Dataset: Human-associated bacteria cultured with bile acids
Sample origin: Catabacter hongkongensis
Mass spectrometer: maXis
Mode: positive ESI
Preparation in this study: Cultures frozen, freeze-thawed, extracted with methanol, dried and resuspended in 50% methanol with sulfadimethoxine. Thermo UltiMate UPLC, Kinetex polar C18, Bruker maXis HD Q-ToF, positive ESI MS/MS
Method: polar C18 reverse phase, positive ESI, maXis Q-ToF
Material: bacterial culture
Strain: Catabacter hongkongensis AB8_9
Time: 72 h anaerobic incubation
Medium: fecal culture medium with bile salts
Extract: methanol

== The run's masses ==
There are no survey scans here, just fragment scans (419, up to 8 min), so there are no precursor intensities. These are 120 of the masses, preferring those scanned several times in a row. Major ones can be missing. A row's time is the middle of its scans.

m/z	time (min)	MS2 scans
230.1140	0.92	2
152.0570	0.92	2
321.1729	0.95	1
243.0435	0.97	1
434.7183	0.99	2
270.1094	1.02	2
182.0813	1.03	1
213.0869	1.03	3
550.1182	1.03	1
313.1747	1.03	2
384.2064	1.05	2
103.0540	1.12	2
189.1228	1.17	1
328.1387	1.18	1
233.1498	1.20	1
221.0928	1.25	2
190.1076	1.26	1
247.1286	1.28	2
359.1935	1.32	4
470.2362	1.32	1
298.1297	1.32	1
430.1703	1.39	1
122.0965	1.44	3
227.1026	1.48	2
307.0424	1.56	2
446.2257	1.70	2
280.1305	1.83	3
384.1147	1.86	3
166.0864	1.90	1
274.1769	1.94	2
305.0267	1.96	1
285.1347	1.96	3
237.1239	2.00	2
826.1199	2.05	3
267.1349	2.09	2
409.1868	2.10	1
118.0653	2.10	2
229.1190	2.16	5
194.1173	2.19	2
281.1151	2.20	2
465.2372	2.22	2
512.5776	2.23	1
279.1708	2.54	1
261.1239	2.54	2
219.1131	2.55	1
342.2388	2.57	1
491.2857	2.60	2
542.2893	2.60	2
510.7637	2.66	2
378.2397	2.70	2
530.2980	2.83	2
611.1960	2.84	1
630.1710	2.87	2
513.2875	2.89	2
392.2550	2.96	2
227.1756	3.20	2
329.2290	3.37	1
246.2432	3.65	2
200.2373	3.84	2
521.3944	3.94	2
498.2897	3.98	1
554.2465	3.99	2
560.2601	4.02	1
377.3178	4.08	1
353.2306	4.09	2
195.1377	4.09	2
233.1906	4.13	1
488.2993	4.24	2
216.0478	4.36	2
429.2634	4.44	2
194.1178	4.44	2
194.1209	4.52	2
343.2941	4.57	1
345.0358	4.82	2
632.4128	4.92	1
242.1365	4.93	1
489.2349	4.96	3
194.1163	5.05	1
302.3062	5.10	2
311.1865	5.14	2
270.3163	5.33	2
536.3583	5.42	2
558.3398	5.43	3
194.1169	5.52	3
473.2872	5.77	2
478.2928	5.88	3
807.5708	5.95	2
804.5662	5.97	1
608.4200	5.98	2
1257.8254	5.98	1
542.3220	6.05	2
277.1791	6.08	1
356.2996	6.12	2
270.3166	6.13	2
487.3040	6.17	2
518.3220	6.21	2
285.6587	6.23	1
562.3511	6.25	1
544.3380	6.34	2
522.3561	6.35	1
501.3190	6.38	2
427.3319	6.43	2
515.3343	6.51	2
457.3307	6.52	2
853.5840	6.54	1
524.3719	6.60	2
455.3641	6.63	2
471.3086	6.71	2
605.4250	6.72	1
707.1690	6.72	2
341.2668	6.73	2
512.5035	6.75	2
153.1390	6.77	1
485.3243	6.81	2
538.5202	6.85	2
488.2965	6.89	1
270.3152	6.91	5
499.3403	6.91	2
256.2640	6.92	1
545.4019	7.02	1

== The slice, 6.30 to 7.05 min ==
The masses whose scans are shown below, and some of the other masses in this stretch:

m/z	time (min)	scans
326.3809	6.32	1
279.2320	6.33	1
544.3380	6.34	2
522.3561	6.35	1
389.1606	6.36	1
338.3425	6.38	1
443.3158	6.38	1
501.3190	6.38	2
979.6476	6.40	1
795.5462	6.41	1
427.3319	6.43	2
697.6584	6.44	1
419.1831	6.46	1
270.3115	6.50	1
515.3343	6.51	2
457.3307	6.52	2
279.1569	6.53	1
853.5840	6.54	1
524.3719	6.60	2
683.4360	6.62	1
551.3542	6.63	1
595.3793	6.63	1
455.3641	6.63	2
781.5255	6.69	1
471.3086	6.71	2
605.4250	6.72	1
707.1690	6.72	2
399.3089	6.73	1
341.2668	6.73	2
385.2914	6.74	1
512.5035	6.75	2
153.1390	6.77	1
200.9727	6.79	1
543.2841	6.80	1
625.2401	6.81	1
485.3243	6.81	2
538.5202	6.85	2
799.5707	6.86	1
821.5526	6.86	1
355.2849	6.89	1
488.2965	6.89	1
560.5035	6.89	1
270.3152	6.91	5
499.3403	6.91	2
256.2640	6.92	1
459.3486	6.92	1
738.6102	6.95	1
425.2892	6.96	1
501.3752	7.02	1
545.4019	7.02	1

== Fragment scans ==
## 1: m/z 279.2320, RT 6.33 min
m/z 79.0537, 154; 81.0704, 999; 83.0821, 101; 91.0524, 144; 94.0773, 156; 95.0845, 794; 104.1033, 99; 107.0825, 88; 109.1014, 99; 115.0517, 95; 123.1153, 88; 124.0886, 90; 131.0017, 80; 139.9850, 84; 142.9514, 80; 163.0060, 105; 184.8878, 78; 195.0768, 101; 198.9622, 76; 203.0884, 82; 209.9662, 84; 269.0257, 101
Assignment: The ion is C18H31O2+. (p = 1.00).
Peak assignments:
  109.1014 = C8H13+
  95.0845 = C7H11+
  81.0704 = C6H9+
  79.0537 = C6H7+

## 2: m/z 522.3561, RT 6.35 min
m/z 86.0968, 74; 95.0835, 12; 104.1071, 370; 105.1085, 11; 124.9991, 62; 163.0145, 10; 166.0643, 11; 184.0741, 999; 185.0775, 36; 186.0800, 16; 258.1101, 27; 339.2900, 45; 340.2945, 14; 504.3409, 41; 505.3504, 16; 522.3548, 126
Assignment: Lipid: LPC 18:1 (C26H52NO7P, [M+H]+).
Peak assignments:
  522.3548 = precursor
  339.2900 = C21H39O3+
  184.0741 = C5H15NO4P+
  124.9991 = C2H6O4P+
  104.1071 = C5H14NO+
  86.0968 = C5H12N+

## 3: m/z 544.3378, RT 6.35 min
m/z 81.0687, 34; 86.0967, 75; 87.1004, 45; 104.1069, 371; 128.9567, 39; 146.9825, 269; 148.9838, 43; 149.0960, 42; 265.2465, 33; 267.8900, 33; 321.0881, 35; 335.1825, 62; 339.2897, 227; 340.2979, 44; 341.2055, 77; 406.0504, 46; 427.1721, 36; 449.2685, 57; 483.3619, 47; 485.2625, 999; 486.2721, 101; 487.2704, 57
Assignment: Appears at about the same time as scan 2, and the two masses fit one molecule, C26H52NO7P, as [M+H]+ there and [M+Na]+ here. Tentative: LPC 18:1 (C26H52NO7P, [M+Na]+). Double-bond position and branching are not determined. (lysophosphatidylcholine).
Peak assignments:
  485.2625 = C23H43NaO7P+ loss of C3H9N
  339.2897 = C21H39O3+
  146.9825 = C2H5NaO4P+
  104.1069 = C5H14NO+
  86.0967 = C5H12N+

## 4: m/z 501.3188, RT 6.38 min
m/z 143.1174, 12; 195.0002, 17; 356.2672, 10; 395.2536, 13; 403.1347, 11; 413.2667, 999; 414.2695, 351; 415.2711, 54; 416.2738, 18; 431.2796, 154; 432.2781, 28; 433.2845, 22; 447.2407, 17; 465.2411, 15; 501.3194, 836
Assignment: C28H46NaO6+; most likely C28H46O6 as [M+Na]+. No structure assigned. (p = 0.99). Likely class: Steroids and steroid derivatives.
Candidates for C28H46O6 [M+Na]+, with the chance of each:
  CCCC(=O)OC1CCC2(C)C(C1)CC(O)C1C2CC(O)C2(C)C(C(C)CCC(=O)O)CCC12 (in silico) 0.07
  CC(CCC(=O)OCC=CCO)C1CCC2C3C(O)CC4CC(O)CCC4(C)C3CC(O)C12C 0.06
  none of these 0.87
Peak assignments:
  501.3194 = precursor
  431.2796 = C26H39O5+

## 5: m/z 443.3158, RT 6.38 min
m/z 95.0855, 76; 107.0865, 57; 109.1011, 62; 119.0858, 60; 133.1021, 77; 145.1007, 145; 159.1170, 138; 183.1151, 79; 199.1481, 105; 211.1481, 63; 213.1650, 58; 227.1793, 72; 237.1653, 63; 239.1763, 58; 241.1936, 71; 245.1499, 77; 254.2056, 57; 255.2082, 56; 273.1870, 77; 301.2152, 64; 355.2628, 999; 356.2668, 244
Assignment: [M+H-2H2O]+ of C28H46O6; probably CC(CCC(=O)OCC=CCO)C1CCC2C3C(O)CC4CC(O)CCC4(C)C3CC(O)C12C or a near isomer. (p = 0.77). Likely class: Steroids and steroid derivatives.
Candidates for C28H46O6 [M+H-2H2O]+, with the chance of each:
  CC(CCC(=O)OCC=CCO)C1CCC2C3C(O)CC4CC(O)CCC4(C)C3CC(O)C12C 0.42
  CCCC(=O)OC1CCC2(C)C(C1)CC(O)C1C2CC(O)C2(C)C(C(C)CCC(=O)O)CCC12 (in silico) 0.05
  none of these 0.53
Peak assignments:
  355.2628 = C24H35O2+ loss of C4H8O2
  301.2152 = C20H29O2+
  227.1793 = C17H23+
  211.1481 = C16H19+
  199.1481 = C15H19+
  159.1170 = C12H15+
  145.1007 = C11H13+
  133.1021 = C10H13+
  119.0858 = C9H11+
  109.1011 = C8H13+
  95.0855 = C7H11+

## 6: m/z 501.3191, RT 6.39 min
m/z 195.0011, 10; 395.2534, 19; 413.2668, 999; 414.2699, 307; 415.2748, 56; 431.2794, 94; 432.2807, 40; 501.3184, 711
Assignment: C28H46NaO6+; most likely C28H46O6 as [M+Na]+. No structure assigned. (p = 0.99). Likely class: Steroids and steroid derivatives.
Candidates for C28H46O6 [M+Na]+, with the chance of each:
  CCCC(=O)OC1CCC2(C)C(C1)CC(O)C1C2CC(O)C2(C)C(C(C)CCC(=O)O)CCC12 (in silico) 0.07
  CC(CCC(=O)OCC=CCO)C1CCC2C3C(O)CC4CC(O)CCC4(C)C3CC(O)C12C 0.06
  none of these 0.87
Peak assignments:
  501.3184 = precursor
  431.2794 = C26H39O5+

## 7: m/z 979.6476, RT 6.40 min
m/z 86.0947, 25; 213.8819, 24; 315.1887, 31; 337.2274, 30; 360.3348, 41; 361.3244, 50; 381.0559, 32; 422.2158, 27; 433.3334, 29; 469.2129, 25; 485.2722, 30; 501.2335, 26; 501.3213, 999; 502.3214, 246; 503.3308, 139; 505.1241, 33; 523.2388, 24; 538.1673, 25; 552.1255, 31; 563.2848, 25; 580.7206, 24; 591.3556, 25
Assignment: Elutes with scan 5, and together they fit one molecule, C28H46O6, as [M+H-2H2O]+ there and [2M+Na]+ here. So this ion is probably C56H92NaO12+.
Peak assignments:
  501.3213 = C30H45O6+

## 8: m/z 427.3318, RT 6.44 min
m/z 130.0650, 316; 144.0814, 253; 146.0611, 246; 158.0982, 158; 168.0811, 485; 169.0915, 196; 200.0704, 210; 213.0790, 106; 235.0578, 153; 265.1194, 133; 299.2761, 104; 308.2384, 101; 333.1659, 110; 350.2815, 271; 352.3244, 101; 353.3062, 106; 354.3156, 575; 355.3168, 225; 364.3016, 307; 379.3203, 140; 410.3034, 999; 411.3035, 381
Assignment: C27H43N2O2+; most likely C27H42N2O2 as [M+H]+. No structure assigned. (p = 0.84).
Candidates for C27H42N2O2 [M+H]+, with the chance of each:
  CCCCCCCCCCCCCCCC1NC(C(=O)O)Cc2c1[nH]c1ccccc21 (in silico) 0.21
  none of these 0.79
Peak assignments:
  410.3034 = C27H40NO2+ loss of NH3
  364.3016 = C26H38N+ loss of CH5NO2
  354.3156 = C25H40N+ loss of C2H3NO2
  353.3062 = C25H39N+•
  308.2384 = C22H30N+
  213.0790 = C13H11NO2+•
  200.0704 = C12H10NO2+
  168.0811 = C12H10N+
  144.0814 = C10H10N+
  130.0650 = C9H8N+

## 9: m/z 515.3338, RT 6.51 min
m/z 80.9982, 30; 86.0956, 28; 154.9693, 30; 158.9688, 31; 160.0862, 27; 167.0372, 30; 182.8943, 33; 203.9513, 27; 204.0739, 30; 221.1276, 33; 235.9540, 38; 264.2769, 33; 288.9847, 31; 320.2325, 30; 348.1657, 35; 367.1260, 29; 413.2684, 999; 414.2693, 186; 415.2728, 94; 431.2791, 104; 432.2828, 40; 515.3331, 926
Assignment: Best ion formula, uncertain: C29H48NaO6+. (p = 0.55).
Peak assignments:
  515.3331 = precursor
  431.2791 = C26H39O5+
  413.2684 = C26H37O4+

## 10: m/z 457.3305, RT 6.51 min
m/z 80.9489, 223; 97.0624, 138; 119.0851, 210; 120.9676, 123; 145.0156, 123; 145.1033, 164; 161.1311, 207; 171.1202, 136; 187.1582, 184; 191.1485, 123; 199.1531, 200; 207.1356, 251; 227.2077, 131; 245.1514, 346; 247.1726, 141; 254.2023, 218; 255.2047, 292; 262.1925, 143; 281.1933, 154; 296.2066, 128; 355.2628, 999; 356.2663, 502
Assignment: Best ion formula, uncertain: C29H45O4+. A better scan would help confirm this. Much of the strong signal is not assigned to this ion.

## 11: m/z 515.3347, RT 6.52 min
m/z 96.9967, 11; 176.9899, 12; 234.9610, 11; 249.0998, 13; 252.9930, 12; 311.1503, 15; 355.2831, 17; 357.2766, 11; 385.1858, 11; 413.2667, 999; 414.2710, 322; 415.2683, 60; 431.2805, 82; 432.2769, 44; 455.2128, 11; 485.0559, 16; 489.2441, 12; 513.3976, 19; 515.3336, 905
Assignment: Best ion formula, uncertain: C29H48NaO6+. (p = 0.52).
Peak assignments:
  515.3336 = precursor
  431.2805 = C26H39O5+

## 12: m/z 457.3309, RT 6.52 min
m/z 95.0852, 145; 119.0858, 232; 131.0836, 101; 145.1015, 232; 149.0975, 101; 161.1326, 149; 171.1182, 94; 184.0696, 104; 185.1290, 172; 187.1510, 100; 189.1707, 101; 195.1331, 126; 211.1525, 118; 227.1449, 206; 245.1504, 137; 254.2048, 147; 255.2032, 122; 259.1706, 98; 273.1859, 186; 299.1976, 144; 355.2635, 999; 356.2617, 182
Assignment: Best ion formula, uncertain: C29H45O4+. (p = 0.81).
Peak assignments:
  355.2635 = C24H35O2+
  273.1859 = C18H25O2+
  161.1326 = C12H17+
  145.1015 = C11H13+
  119.0858 = C9H11+
  95.0852 = C7H11+

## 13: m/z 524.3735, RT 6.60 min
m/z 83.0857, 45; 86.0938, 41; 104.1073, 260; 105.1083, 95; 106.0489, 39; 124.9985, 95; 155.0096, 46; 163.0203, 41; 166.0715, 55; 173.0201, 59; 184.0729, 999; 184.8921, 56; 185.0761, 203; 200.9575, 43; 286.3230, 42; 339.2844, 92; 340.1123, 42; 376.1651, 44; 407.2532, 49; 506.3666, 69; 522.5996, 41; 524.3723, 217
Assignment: LPC 18:0, C26H54NO7P, [M+H]+; lysophosphatidylcholine by its class-specific fragments.
Peak assignments:
  524.3723 = precursor
  184.0729 = C5H15NO4P+
  173.0201 = C3H10O6P+
  155.0096 = C3H8O5P+
  104.1073 = C5H14NO+
  83.0857 = C6H11+

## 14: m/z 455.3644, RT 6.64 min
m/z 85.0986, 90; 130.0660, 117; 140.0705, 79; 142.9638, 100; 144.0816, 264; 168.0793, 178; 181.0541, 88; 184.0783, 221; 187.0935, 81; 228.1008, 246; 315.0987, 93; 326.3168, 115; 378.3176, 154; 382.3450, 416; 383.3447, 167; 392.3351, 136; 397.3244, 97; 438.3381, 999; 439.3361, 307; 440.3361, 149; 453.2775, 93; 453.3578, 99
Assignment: Best ion formula, uncertain: C29H47N2O2+. (p = 0.57).
Peak assignments:
  438.3381 = C29H44NO2+ loss of NH3
  382.3450 = C27H44N+ loss of C2H3NO2
  228.1008 = C14H14NO2+
  144.0816 = C10H10N+
  140.0705 = C7H10NO2+
  130.0660 = C9H8N+

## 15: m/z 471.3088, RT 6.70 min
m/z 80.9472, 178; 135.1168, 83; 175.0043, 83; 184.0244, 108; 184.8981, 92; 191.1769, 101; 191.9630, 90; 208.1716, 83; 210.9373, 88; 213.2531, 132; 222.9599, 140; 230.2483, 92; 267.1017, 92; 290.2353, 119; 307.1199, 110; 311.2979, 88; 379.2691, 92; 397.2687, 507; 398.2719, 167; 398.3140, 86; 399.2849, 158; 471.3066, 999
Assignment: Best ion formula, uncertain: C27H44NaO5+.

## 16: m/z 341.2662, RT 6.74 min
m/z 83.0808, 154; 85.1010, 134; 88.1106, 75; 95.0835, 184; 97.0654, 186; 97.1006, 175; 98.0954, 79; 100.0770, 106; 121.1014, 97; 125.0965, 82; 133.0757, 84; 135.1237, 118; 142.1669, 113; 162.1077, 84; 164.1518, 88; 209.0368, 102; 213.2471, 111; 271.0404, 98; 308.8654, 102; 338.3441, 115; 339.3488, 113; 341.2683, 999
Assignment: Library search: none. No confident formula. Small ions: 133.0757 C8H9N2+, 125.0965 C8H13O+, 121.1014 C9H13+, 97.1006 C7H13+, 97.0654 C6H9O+, 85.1010 C6H13+.

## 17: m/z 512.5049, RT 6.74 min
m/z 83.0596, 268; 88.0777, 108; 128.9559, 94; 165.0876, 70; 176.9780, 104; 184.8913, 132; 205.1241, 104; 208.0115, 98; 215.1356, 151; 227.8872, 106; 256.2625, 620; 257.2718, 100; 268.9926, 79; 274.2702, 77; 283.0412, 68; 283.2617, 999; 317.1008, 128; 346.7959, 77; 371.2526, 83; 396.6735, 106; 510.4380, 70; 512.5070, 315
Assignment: Best ion formula, uncertain: C32H66NO3+. (p = 0.88).
Peak assignments:
  512.5070 = precursor
  283.2617 = C18H35O2+
  256.2625 = C16H34NO+

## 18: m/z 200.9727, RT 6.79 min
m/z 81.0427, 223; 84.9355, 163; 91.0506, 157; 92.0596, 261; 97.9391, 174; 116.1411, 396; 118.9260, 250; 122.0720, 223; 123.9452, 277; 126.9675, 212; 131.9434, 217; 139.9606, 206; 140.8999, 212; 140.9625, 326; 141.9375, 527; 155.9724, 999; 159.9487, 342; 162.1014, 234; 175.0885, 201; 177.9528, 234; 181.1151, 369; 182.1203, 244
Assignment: Reads as inorganic or metal-containing ion. (p = 0.65)

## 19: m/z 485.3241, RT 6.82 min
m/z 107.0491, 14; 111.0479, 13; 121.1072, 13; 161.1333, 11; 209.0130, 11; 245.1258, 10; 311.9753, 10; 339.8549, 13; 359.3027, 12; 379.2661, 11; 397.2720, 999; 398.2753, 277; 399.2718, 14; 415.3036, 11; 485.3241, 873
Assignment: C28H46NaO5+; most likely C28H46O5 as [M+Na]+. No structure assigned. (p = 0.97).
Candidates for C28H46O5 [M+Na]+, with the chance of each:
  CCCC(=O)OC1CCC2(C)C(C1)CC(O)C1C2CCC2(C)C(C(C)CCC(=O)O)CCC12 (in silico) 0.06
  CC(CCC(=O)OCC=CCO)C1CCC2C3CCC4CC(O)CCC4(C)C3CC(O)C12C 0.04
  CCCC(=O)OC1CCC2(C)C(CCC3C2CC(O)C2(C)C(C(C)CCC(=O)O)CCC32)C1 (in silico) 0.04
  none of these 0.86

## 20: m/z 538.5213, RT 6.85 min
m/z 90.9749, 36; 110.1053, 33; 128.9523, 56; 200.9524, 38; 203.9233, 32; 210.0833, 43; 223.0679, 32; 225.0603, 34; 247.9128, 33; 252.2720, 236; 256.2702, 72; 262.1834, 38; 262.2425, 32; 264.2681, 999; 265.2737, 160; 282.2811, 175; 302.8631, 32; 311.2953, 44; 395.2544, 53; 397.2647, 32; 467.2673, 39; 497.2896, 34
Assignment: Lipid: Cer 18:1;O2/16:0 (C34H67NO3, [M+H]+).
Peak assignments:
  311.2953 = C20H39O2+
  264.2681 = C18H34N+

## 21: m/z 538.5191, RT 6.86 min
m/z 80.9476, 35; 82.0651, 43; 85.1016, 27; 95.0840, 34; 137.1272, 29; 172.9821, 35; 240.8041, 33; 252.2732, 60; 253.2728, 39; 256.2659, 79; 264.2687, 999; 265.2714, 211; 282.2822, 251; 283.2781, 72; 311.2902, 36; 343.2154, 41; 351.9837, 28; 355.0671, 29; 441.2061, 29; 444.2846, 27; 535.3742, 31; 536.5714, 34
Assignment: Tentatively the lipid Cer 34:1;O2 (C34H67NO3, [M+H]+). A better scan would help confirm this. (p = 0.54).
Peak assignments:
  264.2687 = C18H34N+
  82.0651 = C5H8N+

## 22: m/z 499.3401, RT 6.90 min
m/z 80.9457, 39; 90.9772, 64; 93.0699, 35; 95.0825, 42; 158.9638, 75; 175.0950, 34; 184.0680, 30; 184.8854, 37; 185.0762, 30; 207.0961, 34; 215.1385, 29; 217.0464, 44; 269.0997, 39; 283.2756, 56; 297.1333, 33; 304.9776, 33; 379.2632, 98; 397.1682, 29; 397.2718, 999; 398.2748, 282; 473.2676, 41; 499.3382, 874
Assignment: C29H48NaO5+; most likely C29H48O5 as [M+Na]+. No structure assigned. (p = 0.92). Likely class: Steroids and steroid derivatives. A better scan would help confirm this.
Peak assignments:
  499.3382 = precursor
  379.2632 = C26H35O2+
  217.0464 = C10H10NaO4+

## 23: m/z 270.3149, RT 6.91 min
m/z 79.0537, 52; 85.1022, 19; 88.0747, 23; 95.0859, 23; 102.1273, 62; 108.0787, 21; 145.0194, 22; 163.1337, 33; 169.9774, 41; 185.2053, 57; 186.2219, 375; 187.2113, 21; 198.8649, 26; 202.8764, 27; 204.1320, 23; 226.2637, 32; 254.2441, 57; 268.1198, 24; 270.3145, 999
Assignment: The ion is C18H40N+. (p = 0.92). Likely class: Organonitrogen compounds.
Peak assignments:
  270.3145 = precursor
  186.2219 = C12H28N+ loss of C6H12
  102.1273 = C6H16N+

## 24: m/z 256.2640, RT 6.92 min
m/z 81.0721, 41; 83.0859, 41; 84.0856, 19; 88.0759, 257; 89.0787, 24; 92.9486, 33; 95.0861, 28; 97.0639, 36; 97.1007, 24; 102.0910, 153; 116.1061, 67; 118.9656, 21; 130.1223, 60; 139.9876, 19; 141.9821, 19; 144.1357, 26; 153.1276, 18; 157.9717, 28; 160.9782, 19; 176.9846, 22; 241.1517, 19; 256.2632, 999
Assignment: The ion is C16H34NO+. (p = 0.99).
Peak assignments:
  256.2632 = precursor
  130.1223 = C7H16NO+
  116.1061 = C6H14NO+
  102.0910 = C5H12NO+
  97.1007 = C7H13+
  97.0639 = C6H9O+
  95.0861 = C7H11+
  88.0759 = C4H10NO+
  83.0859 = C6H11+

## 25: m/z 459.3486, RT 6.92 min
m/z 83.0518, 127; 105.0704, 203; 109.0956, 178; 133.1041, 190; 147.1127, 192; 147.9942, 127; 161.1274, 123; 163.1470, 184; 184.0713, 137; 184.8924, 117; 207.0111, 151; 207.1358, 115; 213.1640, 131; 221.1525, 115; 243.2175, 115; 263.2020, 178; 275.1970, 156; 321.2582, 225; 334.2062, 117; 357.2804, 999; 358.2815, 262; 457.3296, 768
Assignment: Best ion formula, uncertain: C29H47O4+. A better scan would help confirm this.

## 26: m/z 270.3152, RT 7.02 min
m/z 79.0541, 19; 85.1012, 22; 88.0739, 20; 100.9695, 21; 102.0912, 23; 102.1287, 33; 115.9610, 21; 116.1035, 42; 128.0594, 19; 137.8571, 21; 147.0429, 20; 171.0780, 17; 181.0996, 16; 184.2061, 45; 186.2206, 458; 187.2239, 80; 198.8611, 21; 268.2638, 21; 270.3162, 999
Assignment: The ion is C18H40N+. (p = 0.96). Likely class: Organonitrogen compounds. A better scan would help confirm this.
Peak assignments:
  270.3162 = precursor
  186.2206 = C12H28N+ loss of C6H12
  184.2061 = C12H26N+ loss of C6H14
  85.1012 = C6H13+

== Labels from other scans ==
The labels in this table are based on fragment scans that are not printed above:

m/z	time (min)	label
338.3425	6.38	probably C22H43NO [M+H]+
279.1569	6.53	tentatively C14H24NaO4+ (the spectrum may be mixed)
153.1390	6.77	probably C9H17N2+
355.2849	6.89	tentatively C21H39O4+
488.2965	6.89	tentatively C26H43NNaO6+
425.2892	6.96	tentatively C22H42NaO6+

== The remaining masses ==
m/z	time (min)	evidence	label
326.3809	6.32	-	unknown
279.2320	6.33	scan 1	C18H31O2+
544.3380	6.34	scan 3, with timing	probably [M+Na]+ of the molecule that gives 522.3561 (LPC 18:1)
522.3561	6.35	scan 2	LPC 18:1, C26H52NO7P [M+H]+
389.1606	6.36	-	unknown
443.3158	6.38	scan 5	likely CC(CCC(=O)OCC=CCO)C1CCC2C3C(O)CC4CC(O)CCC4(C)C3CC(O)C12C or an isomer, C28H46O6 [M+H-2H2O]+
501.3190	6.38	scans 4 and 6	probably C28H46O6 [M+Na]+
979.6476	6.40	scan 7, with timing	probably [2M+Na]+ of the molecule that gives 443.3158 (C28H46O6)
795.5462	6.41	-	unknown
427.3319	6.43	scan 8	probably C27H42N2O2 [M+H]+
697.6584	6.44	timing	probably [2M+Na]+ of the molecule that gives 338.3425 (C22H43NO)
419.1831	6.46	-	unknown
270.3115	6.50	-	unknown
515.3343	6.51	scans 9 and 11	tentatively C29H48NaO6+
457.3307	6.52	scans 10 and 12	tentatively C29H45O4+ (the spectrum may be mixed)
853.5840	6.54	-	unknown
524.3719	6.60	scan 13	LPC 18:0, C26H54NO7P [M+H]+
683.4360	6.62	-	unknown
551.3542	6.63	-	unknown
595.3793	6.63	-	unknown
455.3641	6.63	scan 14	tentatively C29H47N2O2+
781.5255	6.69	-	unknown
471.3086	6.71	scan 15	tentatively C27H44NaO5+
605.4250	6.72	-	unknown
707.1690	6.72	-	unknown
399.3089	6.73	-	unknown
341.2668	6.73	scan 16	unknown
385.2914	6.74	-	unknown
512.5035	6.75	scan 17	tentatively C32H66NO3+
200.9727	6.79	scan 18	probably an inorganic or metal-containing ion
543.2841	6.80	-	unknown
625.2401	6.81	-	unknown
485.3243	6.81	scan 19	probably C28H46O5 [M+Na]+
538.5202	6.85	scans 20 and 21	Cer 18:1;O2/16:0, C34H67NO3 [M+H]+
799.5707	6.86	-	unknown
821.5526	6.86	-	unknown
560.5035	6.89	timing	probably [M+Na]+ of the molecule that gives 538.5202 (Cer 18:1;O2/16:0)
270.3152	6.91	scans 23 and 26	C18H40N+
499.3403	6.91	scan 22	probably C29H48O5 [M+Na]+
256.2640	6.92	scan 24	C16H34NO+
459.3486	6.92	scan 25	tentatively C29H47O4+
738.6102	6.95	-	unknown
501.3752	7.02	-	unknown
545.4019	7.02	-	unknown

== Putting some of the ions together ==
- At 6.35 min, 2 masses probably come from one molecule, LPC 18:1 (C26H52NO7P): 522.3561 [M+H]+ and 544.3380 [M+Na]+.
- At 6.38 min, 2 masses probably come from one molecule, C22H43NO: 338.3425 [M+H]+ and 697.6584 [2M+Na]+.
- At 6.38 min, 2 masses probably come from one molecule, likely CC(CCC(=O)OCC=CCO)C1CCC2C3C(O)CC4CC(O)CCC4(C)C3CC(O)C12C or an isomer (C28H46O6): 443.3158 [M+H-2H2O]+ and 979.6476 [2M+Na]+.
- At 6.85 min, 2 masses probably come from one molecule, Cer 18:1;O2/16:0 (C34H67NO3): 538.5202 [M+H]+ and 560.5035 [M+Na]+.